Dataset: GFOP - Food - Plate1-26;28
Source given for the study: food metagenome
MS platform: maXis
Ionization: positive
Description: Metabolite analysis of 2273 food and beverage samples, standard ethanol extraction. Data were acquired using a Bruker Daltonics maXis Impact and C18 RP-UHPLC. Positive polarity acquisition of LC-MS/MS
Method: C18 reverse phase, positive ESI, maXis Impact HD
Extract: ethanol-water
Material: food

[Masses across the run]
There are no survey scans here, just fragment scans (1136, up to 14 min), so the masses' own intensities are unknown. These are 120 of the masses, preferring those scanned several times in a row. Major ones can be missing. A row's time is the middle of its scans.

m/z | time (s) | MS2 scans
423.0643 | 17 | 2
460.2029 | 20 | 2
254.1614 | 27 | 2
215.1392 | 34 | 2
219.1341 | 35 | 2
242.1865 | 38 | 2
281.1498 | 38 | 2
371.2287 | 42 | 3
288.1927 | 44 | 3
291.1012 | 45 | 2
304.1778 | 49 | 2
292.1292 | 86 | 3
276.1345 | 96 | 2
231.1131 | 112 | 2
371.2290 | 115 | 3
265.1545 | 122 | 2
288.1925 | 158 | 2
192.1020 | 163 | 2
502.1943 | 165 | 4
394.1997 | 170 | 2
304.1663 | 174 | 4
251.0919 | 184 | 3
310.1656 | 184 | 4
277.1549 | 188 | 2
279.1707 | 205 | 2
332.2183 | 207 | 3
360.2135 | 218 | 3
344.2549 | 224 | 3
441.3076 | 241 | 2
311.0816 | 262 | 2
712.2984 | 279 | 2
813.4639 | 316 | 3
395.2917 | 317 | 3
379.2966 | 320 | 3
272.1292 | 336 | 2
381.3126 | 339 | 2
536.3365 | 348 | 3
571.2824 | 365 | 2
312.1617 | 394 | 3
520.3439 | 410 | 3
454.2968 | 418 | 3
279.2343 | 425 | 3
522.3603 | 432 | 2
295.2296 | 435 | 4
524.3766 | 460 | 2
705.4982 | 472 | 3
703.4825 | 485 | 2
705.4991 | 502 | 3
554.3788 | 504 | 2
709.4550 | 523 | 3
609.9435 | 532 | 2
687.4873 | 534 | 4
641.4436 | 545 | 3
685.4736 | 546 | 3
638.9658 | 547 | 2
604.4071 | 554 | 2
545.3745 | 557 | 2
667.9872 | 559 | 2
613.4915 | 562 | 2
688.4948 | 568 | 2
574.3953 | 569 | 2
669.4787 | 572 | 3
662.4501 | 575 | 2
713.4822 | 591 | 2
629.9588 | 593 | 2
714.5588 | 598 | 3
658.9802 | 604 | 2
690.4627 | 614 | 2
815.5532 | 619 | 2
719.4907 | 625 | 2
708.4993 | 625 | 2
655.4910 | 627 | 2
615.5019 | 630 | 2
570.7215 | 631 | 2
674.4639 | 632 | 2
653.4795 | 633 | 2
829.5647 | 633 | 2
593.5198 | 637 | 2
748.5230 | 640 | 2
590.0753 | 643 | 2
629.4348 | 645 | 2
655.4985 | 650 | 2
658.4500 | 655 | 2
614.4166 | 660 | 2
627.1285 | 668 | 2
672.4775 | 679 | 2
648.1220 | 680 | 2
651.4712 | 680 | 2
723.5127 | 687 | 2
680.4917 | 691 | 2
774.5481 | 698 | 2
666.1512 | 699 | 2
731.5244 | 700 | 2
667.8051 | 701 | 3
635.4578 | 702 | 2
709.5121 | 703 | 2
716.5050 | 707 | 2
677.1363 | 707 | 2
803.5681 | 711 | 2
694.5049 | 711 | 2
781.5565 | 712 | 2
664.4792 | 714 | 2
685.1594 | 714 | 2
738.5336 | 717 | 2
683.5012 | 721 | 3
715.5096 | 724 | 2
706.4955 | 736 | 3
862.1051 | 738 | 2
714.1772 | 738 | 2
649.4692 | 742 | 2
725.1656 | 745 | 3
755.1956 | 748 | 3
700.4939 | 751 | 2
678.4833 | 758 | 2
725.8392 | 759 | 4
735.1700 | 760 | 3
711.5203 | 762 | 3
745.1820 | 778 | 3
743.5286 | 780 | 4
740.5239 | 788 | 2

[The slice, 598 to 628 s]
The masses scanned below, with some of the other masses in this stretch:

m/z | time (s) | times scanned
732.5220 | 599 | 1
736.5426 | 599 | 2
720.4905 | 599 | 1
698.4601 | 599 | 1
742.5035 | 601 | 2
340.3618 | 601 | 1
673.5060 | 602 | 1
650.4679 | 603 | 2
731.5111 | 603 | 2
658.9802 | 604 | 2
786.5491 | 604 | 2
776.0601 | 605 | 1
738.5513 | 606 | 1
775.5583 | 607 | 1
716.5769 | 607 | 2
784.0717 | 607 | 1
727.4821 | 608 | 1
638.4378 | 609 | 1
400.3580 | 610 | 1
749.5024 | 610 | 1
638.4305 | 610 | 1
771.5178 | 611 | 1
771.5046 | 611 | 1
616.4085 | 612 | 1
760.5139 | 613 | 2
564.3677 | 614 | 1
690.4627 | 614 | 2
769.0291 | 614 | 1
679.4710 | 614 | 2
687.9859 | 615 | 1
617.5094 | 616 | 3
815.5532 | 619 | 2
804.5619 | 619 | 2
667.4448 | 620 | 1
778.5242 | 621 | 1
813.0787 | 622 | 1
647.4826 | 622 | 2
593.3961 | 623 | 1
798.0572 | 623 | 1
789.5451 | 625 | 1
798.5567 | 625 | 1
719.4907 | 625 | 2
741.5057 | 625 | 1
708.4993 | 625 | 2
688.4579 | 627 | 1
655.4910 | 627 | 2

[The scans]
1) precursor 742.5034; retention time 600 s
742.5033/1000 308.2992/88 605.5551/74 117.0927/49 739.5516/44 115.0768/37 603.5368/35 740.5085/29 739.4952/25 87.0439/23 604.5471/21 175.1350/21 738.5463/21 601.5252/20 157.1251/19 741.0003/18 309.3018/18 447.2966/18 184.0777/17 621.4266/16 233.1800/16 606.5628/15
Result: Fragments with one fitting formula: 115.0768 C6H11O2+, 87.0439 C4H7O2+.

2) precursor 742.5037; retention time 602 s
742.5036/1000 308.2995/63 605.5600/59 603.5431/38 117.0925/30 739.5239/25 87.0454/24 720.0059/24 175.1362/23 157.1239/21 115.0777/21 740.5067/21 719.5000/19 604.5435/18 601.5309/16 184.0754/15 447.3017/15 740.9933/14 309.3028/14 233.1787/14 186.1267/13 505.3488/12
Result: Fragments with one fitting formula: 157.1239 C9H17O2+, 117.0925 C6H13O2+, 87.0454 C4H7O2+.

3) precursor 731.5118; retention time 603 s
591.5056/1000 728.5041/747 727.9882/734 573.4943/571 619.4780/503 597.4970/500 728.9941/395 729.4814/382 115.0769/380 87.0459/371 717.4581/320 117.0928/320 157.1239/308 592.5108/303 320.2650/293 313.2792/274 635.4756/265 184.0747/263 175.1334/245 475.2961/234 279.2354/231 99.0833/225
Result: Fragments with one fitting formula: 157.1239 C9H17O2+, 115.0769 C6H11O2+.

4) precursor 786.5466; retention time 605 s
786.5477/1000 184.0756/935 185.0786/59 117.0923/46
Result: Tentative composition C46H77NO7P+. This scan alone may not settle the call. Estimated probability 0.56.
Peaks: 117.0923: C6H13O2+; 184.0756: C12H10NO+; 786.5477: C46H77NO7P+ (precursor)

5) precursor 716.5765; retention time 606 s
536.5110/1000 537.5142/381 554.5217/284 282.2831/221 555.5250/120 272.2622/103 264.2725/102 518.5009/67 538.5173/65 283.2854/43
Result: Mass differences fit C6H10O5 to 554.5217, C6H12O6 to 536.5110.

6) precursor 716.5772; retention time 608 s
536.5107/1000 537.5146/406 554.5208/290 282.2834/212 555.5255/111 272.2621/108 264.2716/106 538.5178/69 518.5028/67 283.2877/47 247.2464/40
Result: Mass differences fit C6H10O5 to 554.5208, C6H12O6 to 536.5107.

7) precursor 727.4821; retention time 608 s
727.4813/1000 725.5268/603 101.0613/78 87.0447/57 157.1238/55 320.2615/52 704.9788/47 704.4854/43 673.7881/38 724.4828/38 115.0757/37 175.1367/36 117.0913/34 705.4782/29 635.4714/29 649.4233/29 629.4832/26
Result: Fragments with one fitting formula: 157.1238 C9H17O2+, 87.0447 C4H7O2+.

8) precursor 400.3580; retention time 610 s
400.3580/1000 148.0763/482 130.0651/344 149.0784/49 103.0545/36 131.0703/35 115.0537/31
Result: Tentative formulas, best first: C27H46NO+, score 0.83. If right, neutral C27H45NO, [M+H]+. Under C27H46NO+: fragment formulas: 148.0763 C9H10NO+, 130.0651 C9H8N+, 115.0537 C9H7+, 103.0545 C8H7+.

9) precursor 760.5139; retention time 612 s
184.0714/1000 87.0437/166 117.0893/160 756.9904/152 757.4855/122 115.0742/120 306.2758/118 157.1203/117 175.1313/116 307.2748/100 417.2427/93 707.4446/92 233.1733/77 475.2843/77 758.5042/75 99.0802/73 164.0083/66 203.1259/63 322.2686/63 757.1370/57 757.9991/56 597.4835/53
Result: Tentative composition C40H75NO10P+. This scan alone may not settle the call.

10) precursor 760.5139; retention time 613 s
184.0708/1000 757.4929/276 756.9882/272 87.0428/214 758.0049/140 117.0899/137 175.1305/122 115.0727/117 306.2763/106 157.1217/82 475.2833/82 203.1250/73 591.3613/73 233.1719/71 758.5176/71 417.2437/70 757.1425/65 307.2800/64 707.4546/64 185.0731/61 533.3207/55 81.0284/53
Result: Tentative composition C40H75NO10P+. This scan alone may not settle the call.

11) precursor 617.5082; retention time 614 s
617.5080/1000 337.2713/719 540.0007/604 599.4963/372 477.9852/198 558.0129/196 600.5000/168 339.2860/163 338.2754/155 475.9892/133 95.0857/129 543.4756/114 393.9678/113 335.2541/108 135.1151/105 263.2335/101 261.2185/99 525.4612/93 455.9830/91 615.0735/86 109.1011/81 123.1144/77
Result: Mass differences fit H2O to 599.4963. Fragments with one fitting formula: 109.1011 C8H13+, 95.0857 C7H11+.

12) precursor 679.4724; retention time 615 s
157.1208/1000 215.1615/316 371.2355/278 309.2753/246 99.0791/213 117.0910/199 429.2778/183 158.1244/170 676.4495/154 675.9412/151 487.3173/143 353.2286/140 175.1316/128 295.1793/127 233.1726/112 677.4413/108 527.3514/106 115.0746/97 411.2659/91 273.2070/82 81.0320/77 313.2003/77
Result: Tentative composition C39H68O7P+. This ion alone may not settle the call.

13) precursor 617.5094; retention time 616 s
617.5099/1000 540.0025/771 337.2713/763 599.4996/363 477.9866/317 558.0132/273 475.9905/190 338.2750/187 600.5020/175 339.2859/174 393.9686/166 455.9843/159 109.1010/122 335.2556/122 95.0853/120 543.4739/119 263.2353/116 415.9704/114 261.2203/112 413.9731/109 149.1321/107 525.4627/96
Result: Mass differences fit H2O to 599.4996. Fragments with one fitting formula: 109.1010 C8H13+.

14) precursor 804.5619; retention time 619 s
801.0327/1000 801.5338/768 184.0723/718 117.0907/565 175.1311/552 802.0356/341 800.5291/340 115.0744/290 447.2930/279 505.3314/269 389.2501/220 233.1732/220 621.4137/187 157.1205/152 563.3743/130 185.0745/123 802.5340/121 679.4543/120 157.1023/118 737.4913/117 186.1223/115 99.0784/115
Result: Tentative composition C46H79NO8P+. This scan alone may not settle the call.

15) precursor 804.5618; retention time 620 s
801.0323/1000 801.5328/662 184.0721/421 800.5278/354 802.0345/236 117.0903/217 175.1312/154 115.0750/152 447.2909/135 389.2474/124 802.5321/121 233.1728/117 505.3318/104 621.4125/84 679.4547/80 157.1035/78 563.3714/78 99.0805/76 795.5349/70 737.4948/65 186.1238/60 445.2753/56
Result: Tentative composition C46H79NO8P+. This scan alone may not settle the call.

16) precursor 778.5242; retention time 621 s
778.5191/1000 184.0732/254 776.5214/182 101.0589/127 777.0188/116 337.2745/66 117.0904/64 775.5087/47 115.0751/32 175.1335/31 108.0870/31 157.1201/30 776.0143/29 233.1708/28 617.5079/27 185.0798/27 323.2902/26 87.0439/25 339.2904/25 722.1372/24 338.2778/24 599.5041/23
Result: Fragments with one fitting formula: 87.0439 C4H7O2+.

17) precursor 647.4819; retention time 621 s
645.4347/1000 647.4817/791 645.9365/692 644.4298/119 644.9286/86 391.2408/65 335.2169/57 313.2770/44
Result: Tentative composition C37H68NaO7+. This scan alone may not settle the call. Much of the strong signal is not assigned to this ion.

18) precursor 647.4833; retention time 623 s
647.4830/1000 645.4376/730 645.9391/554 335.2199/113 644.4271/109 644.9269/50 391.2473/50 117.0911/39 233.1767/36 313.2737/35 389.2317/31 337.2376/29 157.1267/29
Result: Tentative composition C37H68NaO7+. This scan alone may not settle the call. Much of the strong signal is not assigned to this ion.

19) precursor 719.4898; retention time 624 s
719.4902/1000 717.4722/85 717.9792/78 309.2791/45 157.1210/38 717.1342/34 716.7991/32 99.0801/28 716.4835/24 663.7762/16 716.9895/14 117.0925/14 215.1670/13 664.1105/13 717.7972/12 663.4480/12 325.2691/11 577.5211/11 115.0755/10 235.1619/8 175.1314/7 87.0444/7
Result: Fragments with one fitting formula: 117.0925 C6H13O2+, 87.0444 C4H7O2+.

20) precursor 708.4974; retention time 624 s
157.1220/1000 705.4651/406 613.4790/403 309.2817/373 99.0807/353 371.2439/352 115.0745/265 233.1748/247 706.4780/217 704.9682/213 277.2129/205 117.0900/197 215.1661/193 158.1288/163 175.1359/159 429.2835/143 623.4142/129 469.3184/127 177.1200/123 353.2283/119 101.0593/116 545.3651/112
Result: Tentative composition C40H71NO7P+. This scan alone may not settle the call. Estimated probability 0.78.
Peaks: 99.0807: C6H11O+; 101.0593: C5H9O2+; 115.0745: C6H11O2+; 157.1220: C9H17O2+; 175.1359: C12H17N+•; 215.1661: C12H23O3+; 233.1748: C12H25O4+; 309.2817: C20H37O2+; 353.2283: C27H29+; 613.4790: C39H66O3P+ loss of CH5NO4

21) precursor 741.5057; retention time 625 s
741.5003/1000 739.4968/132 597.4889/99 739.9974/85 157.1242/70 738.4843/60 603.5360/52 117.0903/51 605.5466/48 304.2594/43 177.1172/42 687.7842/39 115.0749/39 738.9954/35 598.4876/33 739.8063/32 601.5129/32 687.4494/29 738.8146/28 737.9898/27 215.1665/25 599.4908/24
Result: Unknown.

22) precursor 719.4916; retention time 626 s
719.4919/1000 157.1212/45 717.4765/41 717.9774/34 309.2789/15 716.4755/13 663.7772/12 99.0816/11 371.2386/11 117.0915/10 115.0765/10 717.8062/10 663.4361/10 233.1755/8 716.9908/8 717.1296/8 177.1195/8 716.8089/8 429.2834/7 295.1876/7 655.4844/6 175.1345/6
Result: Fragments with one fitting formula: 115.0765 C6H11O2+, 99.0816 C6H11O+.

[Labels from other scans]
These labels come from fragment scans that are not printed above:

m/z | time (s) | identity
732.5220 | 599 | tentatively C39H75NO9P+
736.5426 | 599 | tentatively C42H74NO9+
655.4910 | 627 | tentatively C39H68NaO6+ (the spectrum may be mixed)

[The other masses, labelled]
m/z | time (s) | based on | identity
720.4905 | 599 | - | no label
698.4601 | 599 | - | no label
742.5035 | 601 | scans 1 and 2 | no label
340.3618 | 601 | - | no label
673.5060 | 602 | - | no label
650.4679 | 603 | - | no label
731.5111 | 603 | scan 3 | no label
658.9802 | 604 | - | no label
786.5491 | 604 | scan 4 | tentatively C46H77NO7P+
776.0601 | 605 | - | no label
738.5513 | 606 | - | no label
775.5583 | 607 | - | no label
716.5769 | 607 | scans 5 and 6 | no label
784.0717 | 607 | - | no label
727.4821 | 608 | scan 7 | no label
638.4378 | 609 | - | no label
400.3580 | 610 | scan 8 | no label
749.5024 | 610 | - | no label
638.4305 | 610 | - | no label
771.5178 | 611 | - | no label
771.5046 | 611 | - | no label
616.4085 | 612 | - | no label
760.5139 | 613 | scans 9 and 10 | tentatively C40H75NO10P+
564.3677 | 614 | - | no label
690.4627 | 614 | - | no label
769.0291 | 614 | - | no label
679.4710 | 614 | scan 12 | tentatively C39H68O7P+
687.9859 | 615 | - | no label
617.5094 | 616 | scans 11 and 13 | no label
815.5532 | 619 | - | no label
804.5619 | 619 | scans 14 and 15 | tentatively C46H79NO8P+
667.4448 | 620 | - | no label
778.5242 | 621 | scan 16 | no label
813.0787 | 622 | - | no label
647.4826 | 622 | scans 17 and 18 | tentatively C37H68NaO7+ (the spectrum may be mixed)
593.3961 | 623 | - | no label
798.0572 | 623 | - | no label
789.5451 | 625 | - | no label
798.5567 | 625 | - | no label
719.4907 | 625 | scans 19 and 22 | no label
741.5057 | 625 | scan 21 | no label
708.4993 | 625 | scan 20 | tentatively C40H71NO7P+
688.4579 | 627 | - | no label